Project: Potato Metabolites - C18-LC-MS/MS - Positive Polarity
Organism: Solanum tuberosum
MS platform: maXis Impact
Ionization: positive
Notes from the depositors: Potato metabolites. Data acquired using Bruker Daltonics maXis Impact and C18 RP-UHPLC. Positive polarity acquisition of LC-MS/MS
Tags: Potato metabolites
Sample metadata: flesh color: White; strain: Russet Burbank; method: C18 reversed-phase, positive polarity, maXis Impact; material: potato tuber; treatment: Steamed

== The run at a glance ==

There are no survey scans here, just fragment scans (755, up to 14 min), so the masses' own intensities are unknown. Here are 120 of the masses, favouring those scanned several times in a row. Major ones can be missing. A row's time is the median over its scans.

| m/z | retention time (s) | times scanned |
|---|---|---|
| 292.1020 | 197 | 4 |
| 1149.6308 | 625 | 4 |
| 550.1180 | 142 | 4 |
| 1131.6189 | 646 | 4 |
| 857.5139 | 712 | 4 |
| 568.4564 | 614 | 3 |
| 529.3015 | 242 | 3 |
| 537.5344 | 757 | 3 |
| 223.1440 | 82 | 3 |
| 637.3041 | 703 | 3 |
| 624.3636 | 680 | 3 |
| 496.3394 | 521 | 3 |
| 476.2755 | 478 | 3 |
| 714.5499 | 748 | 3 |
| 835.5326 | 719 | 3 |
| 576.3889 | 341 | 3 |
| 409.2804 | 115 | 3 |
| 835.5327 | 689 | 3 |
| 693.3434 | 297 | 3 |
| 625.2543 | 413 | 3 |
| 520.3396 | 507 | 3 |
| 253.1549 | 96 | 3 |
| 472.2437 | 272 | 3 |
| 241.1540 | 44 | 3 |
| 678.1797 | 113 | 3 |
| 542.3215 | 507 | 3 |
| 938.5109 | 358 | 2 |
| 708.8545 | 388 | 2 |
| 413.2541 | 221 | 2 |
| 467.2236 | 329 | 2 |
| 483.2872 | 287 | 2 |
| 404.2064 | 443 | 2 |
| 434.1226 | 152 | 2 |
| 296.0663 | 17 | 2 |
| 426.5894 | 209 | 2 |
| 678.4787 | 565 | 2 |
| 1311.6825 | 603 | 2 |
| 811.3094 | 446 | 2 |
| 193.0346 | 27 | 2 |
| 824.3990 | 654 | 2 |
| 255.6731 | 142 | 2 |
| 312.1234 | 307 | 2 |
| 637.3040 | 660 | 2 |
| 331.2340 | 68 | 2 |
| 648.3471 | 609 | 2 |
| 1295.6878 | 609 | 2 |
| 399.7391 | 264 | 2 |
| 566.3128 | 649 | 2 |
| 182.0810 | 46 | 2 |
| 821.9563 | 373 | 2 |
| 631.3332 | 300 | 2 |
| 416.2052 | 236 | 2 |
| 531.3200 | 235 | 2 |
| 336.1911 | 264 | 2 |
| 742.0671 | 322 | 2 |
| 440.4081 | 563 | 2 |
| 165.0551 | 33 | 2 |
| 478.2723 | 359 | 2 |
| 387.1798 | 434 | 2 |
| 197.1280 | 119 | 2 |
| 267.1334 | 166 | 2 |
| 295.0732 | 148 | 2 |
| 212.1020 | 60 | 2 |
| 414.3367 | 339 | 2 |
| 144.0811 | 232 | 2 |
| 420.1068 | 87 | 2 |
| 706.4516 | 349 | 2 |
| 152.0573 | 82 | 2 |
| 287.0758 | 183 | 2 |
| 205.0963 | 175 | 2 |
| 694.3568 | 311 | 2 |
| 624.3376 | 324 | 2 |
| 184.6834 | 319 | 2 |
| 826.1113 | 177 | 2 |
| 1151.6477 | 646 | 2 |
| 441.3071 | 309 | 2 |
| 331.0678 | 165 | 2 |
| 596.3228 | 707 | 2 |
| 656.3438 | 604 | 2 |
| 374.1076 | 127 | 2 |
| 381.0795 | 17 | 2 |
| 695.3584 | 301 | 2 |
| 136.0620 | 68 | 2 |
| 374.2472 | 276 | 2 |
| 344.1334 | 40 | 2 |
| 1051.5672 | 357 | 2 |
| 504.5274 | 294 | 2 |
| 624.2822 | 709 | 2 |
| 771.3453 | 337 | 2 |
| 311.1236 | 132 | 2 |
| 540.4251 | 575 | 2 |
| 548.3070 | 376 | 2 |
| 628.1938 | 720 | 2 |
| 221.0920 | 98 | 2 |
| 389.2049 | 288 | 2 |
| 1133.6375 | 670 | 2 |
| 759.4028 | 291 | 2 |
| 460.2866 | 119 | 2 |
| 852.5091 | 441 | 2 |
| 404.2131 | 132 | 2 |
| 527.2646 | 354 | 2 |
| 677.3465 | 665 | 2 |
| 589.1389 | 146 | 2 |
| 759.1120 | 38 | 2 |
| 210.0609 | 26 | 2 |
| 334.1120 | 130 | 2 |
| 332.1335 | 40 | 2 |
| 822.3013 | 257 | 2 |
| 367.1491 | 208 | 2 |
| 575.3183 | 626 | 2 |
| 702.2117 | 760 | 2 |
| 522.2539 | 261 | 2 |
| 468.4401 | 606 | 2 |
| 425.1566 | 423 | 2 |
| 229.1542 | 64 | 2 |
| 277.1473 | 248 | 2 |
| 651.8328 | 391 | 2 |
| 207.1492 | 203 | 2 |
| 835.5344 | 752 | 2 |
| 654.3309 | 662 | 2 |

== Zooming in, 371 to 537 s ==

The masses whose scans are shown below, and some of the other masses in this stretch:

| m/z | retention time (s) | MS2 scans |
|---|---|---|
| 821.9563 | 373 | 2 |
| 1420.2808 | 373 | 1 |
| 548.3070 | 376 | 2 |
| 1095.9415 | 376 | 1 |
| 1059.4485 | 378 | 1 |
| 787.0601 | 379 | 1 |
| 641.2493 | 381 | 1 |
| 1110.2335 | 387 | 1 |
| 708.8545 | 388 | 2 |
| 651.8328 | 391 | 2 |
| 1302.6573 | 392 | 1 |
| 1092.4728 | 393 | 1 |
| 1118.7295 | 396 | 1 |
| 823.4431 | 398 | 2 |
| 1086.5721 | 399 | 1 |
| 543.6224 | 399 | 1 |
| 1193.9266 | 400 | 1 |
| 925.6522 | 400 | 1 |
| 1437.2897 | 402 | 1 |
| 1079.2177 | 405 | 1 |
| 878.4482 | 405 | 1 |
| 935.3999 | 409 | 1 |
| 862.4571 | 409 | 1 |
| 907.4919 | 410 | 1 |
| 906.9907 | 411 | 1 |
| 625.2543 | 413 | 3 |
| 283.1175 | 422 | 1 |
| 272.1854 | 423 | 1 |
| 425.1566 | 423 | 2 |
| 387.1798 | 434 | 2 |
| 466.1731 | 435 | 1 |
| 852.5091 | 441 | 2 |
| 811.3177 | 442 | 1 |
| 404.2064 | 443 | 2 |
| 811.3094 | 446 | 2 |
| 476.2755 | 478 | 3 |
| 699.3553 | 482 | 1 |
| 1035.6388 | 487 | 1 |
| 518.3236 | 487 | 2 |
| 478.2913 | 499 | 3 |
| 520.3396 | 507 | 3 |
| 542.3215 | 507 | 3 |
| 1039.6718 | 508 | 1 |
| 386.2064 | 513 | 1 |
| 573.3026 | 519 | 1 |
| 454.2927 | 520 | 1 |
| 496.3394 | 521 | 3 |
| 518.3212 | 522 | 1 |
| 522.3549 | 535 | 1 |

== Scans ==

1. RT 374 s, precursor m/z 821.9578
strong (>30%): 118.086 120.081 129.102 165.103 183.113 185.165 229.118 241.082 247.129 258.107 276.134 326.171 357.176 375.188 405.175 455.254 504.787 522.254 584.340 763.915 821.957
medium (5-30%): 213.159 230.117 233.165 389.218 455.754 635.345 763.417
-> Fragments with one fitting formula: 120.081 C8H10N+, 118.086 C5H12NO2+. Possible markers: 120.081 (phenylalanine immonium). No formula scored well. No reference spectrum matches.

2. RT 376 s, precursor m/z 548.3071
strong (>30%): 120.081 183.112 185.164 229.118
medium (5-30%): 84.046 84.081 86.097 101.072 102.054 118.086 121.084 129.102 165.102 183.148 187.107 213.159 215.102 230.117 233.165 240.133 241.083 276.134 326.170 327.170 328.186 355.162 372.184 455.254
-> Fragments with one fitting formula: 120.081 C8H10N+, 118.086 C5H12NO2+, 102.054 C4H8NO2+, 101.072 C4H9N2O+, 84.081 C5H10N+. Possible markers: 120.081 (phenylalanine immonium). No formula scored well. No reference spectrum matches.

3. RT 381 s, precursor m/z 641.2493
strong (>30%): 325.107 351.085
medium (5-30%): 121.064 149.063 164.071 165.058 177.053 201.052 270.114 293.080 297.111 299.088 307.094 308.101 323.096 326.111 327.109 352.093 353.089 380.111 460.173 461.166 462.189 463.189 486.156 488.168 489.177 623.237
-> Likely formula C36H36N2O9 ([M+H]+, ion C36H37N2O9+). Class: 2-arylbenzofuran flavonoids.
Possible structures for C36H36N2O9 [M+H]+ (probability): COc1cc(C2Oc3c(OC)cc(C=CC(=O)NCCc4ccc(O)cc4)cc3C2C(=O)NCC(O)c2ccc(O)cc2)ccc1O (in silico): 0.15 | none of these: 0.85
Fragment ions: m/z 623.237 C36H35N2O8+ loss of H2O | m/z 488.168 C28H26NO7+ loss of C8H11NO2 | m/z 486.156 C28H24NO7+ loss of C8H13NO2 | m/z 462.189 C27H28NO6+ loss of C9H9NO3 | m/z 461.166 C33H21N2O+ | m/z 460.173 C27H26NO6+ loss of C9H11NO3 | m/z 380.111 C21H18NO6+ | m/z 352.093 C20H16O6+• | m/z 351.085 C20H15O6+ | m/z 325.107 C19H17O5+ | m/z 307.094 C14H15N2O6+ | m/z 299.088 C12H15N2O7+ | m/z 297.111 C18H17O4+ | m/z 293.080 C18H13O4+ | m/z 164.071 C9H10NO2+ | m/z 121.064 C8H9O+

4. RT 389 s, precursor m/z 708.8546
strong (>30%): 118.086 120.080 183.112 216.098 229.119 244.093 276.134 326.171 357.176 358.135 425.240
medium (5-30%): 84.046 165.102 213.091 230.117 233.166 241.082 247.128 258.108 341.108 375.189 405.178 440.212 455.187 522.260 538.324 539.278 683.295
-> Fragments with one fitting formula: 120.080 C8H10N+, 118.086 C5H12NO2+. Possible markers: 120.080 (phenylalanine immonium). No formula scored well. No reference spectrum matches.

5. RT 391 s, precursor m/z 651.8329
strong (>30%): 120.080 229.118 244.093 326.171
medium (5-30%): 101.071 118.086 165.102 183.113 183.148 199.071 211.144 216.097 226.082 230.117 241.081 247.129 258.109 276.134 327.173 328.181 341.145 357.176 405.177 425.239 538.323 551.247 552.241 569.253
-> Fragments with one fitting formula: 120.080 C8H10N+, 118.086 C5H12NO2+, 101.071 C4H9N2O+. Possible markers: 120.080 (phenylalanine immonium). No formula scored well. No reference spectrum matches.

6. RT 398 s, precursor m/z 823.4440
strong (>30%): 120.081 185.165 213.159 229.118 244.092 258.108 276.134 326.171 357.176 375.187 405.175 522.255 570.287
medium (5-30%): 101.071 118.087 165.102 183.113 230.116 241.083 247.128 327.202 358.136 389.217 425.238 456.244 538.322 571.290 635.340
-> Fragments with one fitting formula: 120.081 C8H10N+, 118.087 C5H12NO2+, 101.071 C4H9N2O+. Possible markers: 120.081 (phenylalanine immonium). No formula scored well. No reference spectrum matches.

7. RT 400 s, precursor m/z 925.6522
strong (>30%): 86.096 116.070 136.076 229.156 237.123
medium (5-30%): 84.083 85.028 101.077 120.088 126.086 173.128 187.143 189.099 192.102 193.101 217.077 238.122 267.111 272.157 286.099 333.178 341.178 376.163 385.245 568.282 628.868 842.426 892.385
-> Fragments with one fitting formula: 136.076 C8H10NO+, 116.070 C5H10NO2+, 86.096 C5H12N+, 85.028 C4H5O2+. Possible markers: 136.076 (tyrosine immonium), 86.096 (leucine or isoleucine immonium). No formula scored well. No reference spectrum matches.

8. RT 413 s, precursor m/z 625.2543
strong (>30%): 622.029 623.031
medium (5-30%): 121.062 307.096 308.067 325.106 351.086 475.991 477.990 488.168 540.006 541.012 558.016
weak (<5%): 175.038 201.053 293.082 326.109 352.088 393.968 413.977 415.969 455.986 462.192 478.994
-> Best ion formula, uncertain: C36H37N2O8+. Much of the strong signal is not assigned to this ion.

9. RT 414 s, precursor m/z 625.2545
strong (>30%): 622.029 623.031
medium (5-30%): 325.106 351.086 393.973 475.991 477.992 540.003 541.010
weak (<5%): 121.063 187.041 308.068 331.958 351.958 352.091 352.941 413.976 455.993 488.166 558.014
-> Ion formula C36H37N2O8+; adduct and structure open. Much of the strong signal is not assigned to this ion.

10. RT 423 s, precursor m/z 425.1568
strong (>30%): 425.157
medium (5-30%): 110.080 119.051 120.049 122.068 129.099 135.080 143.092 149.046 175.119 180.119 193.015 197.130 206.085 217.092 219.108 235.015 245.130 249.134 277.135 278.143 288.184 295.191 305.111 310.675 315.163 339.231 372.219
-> Best ion formula, uncertain: C22H26NaO7+. This ion alone may not settle the call.

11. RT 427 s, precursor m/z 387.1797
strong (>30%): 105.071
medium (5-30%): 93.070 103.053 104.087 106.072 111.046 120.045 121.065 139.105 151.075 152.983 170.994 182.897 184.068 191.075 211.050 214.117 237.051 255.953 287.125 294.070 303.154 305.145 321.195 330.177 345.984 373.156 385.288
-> [M+H]+ of C22H26O6; best candidate, uncertain: Cc1ccc(C2OC3COC(c4ccc(C)cc4)OC3C(C(O)CO)O2)cc1.
Possible structures for C22H26O6 [M+H]+ (probability): Cc1ccc(C2OC3COC(c4ccc(C)cc4)OC3C(C(O)CO)O2)cc1: 0.68 | none of these: 0.32
Fragment ions: m/z 151.075 C9H11O2+ | m/z 121.065 C8H9O+ | m/z 105.071 C8H9+ | m/z 93.070 C7H9+

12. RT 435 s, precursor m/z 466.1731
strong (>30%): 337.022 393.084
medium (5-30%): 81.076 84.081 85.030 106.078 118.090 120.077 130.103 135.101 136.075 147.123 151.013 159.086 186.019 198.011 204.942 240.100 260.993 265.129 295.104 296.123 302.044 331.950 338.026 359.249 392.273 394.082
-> Fragments with one fitting formula: 135.101 C6H15O3+, 84.081 C5H10N+. No formula scored well. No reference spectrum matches.

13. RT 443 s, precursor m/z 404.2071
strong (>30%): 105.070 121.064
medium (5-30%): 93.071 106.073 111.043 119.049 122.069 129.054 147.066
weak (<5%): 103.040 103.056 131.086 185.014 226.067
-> Likely formula C22H26O6 ([M+NH4]+, ion C22H30NO6+).
Possible structures for C22H26O6 [M+NH4]+ (probability): Cc1ccc(C2OC3COC(c4ccc(C)cc4)OC3C(C(O)CO)O2)cc1: 0.47 | Cc1ccc(C2OCC(C(O)C(O)C3COC(c4ccc(C)cc4)O3)O2)cc1: 0.09 | Cc1ccccc1C1OC2COC(c3ccccc3C)OC2C(C(O)CO)O1: 0.04 | Cc1ccc(C2OCC(C3OC(c4ccc(C)cc4)OC3C(O)CO)O2)cc1: 0.03 | none of these: 0.37
Fragment ions: m/z 147.066 C6H11O4+ | m/z 129.054 C6H9O3+ | m/z 121.064 C8H9O+ | m/z 119.049 C8H7O+ | m/z 111.043 C6H7O2+ | m/z 105.070 C8H9+ | m/z 93.071 C7H9+

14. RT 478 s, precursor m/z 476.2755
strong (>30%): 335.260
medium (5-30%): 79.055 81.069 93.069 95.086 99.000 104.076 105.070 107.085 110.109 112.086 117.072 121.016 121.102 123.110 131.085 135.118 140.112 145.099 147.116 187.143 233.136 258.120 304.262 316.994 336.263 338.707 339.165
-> LPE 18:3, C23H42NO7P, [M+H]+; lysophosphatidylethanolamine by its class-specific fragments.
Fragment ions: m/z 335.260 C21H35O3+ loss of C2H8NO4P | m/z 304.262 C20H34NO+ loss of C3H9O6P | m/z 131.085 C10H11+ | m/z 121.102 C9H13+ | m/z 107.085 C8H11+ | m/z 105.070 C8H9+ | m/z 81.069 C6H9+ | m/z 79.055 C6H7+

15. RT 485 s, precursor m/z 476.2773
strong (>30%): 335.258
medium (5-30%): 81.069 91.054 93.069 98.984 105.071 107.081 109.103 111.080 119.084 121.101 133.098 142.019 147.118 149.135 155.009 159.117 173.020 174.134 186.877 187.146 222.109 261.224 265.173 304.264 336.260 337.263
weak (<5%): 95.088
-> lysophosphatidylethanolamine; LPE 18:3; C23H42NO7P; [M+H]+.
Fragment ions: m/z 335.258 C21H35O3+ loss of C2H8NO4P | m/z 304.264 C20H34NO+ loss of C3H9O6P | m/z 173.020 C3H10O6P+ | m/z 159.117 C12H15+ | m/z 121.101 C9H13+ | m/z 111.080 C7H11O+ | m/z 98.984 H4O4P+ | m/z 93.069 C7H9+ | m/z 91.054 C7H7+ | m/z 81.069 C6H9+

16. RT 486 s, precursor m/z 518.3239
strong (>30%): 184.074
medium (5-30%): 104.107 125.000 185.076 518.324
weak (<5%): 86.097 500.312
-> Lipid: LPC 18:3 (C26H48NO7P, [M+H]+).
Fragment ions: m/z 518.324 C26H49NO7P+ precursor | m/z 500.312 C26H47NO6P+ loss of H2O | m/z 184.074 C5H15NO4P+ | m/z 125.000 C2H6O4P+ | m/z 104.107 C5H14NO+ | m/z 86.097 C5H12N+

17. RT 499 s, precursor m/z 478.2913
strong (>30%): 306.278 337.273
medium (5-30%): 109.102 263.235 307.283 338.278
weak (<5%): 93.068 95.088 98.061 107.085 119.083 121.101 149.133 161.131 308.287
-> LPE 18:2, C23H44NO7P, [M+H]+; lysophosphatidylethanolamine by its class-specific fragments.
Fragment ions: m/z 337.273 C21H37O3+ loss of C2H8NO4P | m/z 306.278 C20H36NO+ loss of C3H9O6P | m/z 263.235 C18H31O+ | m/z 121.101 C9H13+ | m/z 109.102 C8H13+

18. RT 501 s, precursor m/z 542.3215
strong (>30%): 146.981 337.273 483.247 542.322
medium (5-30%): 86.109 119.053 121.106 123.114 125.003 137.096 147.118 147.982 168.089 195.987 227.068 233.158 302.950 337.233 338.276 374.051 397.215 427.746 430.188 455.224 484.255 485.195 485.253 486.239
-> Tentatively the lipid LPC 18:2 (C26H50NO7P, [M+Na]+).
Fragment ions: m/z 542.322 C26H50NNaO7P+ precursor | m/z 483.247 C23H41NaO7P+ loss of C3H9N | m/z 337.233 C18H34NaO4+ | m/z 146.981 C2H5NaO4P+ | m/z 137.096 C9H13O+

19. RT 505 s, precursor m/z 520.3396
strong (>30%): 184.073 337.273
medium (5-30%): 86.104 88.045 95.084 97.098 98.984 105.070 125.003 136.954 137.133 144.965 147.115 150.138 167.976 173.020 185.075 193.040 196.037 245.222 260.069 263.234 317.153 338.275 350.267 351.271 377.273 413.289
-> Elutes with scan 18, and the two masses fit one molecule, C26H50NO7P, as [M+Na]+ there and [M+H]+ here. The ion is then C26H51NO7P+.
Fragment ions: m/z 350.267 C21H36NO3+ | m/z 337.273 C21H37O3+ loss of C5H14NO4P | m/z 196.037 C5H11NO5P+ | m/z 184.073 C5H15NO4P+ | m/z 137.133 C10H17+ | m/z 105.070 C8H9+ | m/z 98.984 H4O4P+

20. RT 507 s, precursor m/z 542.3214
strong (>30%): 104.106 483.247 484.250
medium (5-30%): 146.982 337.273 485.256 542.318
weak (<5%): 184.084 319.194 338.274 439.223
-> Likely formula C26H50NO7P ([M+Na]+, ion C26H50NNaO7P+). Class: Glycerophospholipids.
Fragment ions: m/z 542.318 C26H50NNaO7P+ precursor | m/z 483.247 C23H41NaO7P+ loss of C3H9N | m/z 337.273 C21H37O3+ | m/z 146.982 C2H5NaO4P+ | m/z 104.106 C5H14NO+

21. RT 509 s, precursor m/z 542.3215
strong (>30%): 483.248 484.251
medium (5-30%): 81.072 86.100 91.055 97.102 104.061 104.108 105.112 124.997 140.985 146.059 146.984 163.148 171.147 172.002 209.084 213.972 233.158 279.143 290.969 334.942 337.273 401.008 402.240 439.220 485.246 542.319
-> Tentatively the lipid LPC 18:2 (C26H50NO7P, [M+Na]+).
Fragment ions: m/z 542.319 C26H50NNaO7P+ precursor | m/z 483.248 C23H41NaO7P+ loss of C3H9N | m/z 439.220 C21H37NaO6P+ loss of C5H13NO | m/z 337.273 C21H37O3+ | m/z 163.148 C12H19+ | m/z 146.984 C4H4O4P+ | m/z 104.108 C5H14NO+ | m/z 97.102 C7H13+ | m/z 91.055 C7H7+

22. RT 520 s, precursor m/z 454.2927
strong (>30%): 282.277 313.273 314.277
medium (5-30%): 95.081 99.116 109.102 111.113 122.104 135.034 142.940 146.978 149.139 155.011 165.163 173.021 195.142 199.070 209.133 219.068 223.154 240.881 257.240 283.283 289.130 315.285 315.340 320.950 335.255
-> Tentatively the lipid LPE 16:0 (C21H44NO7P, [M+H]+).
Fragment ions: m/z 313.273 C19H37O3+ loss of C2H8NO4P | m/z 282.277 C18H36NO+ loss of C3H9O6P | m/z 209.133 C16H17+ | m/z 173.021 C3H10O6P+ | m/z 165.163 C12H21+ | m/z 155.011 C3H8O5P+ | m/z 99.116 C7H15+

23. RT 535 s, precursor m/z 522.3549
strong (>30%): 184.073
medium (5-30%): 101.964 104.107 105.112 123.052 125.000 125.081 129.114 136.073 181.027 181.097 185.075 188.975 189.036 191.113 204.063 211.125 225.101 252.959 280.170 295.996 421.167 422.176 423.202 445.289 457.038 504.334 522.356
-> [M+H]+ of LPC 18:1, C26H52NO7P (rule-based lipid annotation).
Fragment ions: m/z 522.356 C26H53NO7P+ precursor | m/z 280.170 C19H22NO+ | m/z 204.063 C4H15NO6P+ | m/z 184.073 C5H15NO4P+ | m/z 181.027 C5H10O5P+ | m/z 125.000 C2H6O4P+ | m/z 104.107 C5H14NO+

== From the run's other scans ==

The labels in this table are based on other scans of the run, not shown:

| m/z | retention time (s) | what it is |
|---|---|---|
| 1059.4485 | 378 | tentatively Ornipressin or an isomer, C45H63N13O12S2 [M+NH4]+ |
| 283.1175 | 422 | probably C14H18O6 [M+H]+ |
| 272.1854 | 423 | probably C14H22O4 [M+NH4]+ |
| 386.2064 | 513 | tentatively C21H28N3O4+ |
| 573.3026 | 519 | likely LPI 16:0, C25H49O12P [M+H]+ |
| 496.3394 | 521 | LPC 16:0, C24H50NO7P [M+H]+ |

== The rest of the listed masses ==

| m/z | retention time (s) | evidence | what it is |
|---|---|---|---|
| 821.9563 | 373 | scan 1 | unknown |
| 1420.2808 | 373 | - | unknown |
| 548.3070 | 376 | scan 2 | unknown |
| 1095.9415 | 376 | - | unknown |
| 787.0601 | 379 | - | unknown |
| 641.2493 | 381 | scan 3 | probably C36H36N2O9 [M+H]+ |
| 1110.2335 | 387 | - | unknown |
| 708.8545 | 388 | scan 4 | unknown |
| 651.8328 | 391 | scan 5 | unknown |
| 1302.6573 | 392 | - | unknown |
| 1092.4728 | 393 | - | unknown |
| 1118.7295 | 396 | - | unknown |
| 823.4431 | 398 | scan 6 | unknown |
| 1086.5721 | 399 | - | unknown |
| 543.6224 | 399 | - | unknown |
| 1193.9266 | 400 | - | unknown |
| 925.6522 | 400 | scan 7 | unknown |
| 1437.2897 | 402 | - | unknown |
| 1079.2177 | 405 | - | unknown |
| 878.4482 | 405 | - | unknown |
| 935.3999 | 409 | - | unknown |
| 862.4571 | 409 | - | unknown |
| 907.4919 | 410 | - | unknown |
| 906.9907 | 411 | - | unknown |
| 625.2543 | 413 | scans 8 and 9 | tentatively C36H37N2O8+ (the spectrum may be mixed) |
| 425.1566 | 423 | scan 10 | tentatively C22H26NaO7+ |
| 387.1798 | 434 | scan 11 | tentatively Cc1ccc(C2OC3COC(c4ccc(C)cc4)OC3C(C(O)CO)O2)cc1, C22H26O6 [M+H]+ |
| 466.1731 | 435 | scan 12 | unknown |
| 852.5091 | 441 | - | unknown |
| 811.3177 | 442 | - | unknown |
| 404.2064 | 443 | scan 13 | probably C22H26O6 [M+NH4]+ |
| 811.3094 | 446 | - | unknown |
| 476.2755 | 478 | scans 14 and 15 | LPE 18:3, C23H42NO7P [M+H]+ |
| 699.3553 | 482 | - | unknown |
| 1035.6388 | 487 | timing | probably [2M+H]+ of the molecule that gives 518.3236 (LPC 18:3) |
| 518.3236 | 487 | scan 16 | LPC 18:3, C26H48NO7P [M+H]+ |
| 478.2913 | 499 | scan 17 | LPE 18:2, C23H44NO7P [M+H]+ |
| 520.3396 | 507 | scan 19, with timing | probably [M+H]+ of the molecule that gives 542.3215 (tentatively LPC 18:2) |
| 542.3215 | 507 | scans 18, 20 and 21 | tentatively LPC 18:2, C26H50NO7P [M+Na]+ |
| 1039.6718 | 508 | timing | probably [2M+H]+ of the molecule that gives 542.3215 (tentatively LPC 18:2) |
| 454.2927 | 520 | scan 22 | tentatively LPE 16:0, C21H44NO7P [M+H]+ |
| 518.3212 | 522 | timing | probably [M+Na]+ of the molecule that gives 496.3394 (LPC 16:0) |
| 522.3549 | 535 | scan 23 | LPC 18:1, C26H52NO7P [M+H]+ |

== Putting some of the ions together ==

- At 487 s, 2 masses probably come from one molecule, LPC 18:3 (C26H48NO7P): 518.3236 [M+H]+ and 1035.6388 [2M+H]+.
- At 507 s, 3 masses probably come from one molecule, tentatively LPC 18:2 (C26H50NO7P): 542.3215 [M+Na]+, 520.3396 [M+H]+ and 1039.6718 [2M+H]+.
- At 521 s, 2 masses probably come from one molecule, LPC 16:0 (C24H50NO7P): 496.3394 [M+H]+ and 518.3212 [M+Na]+.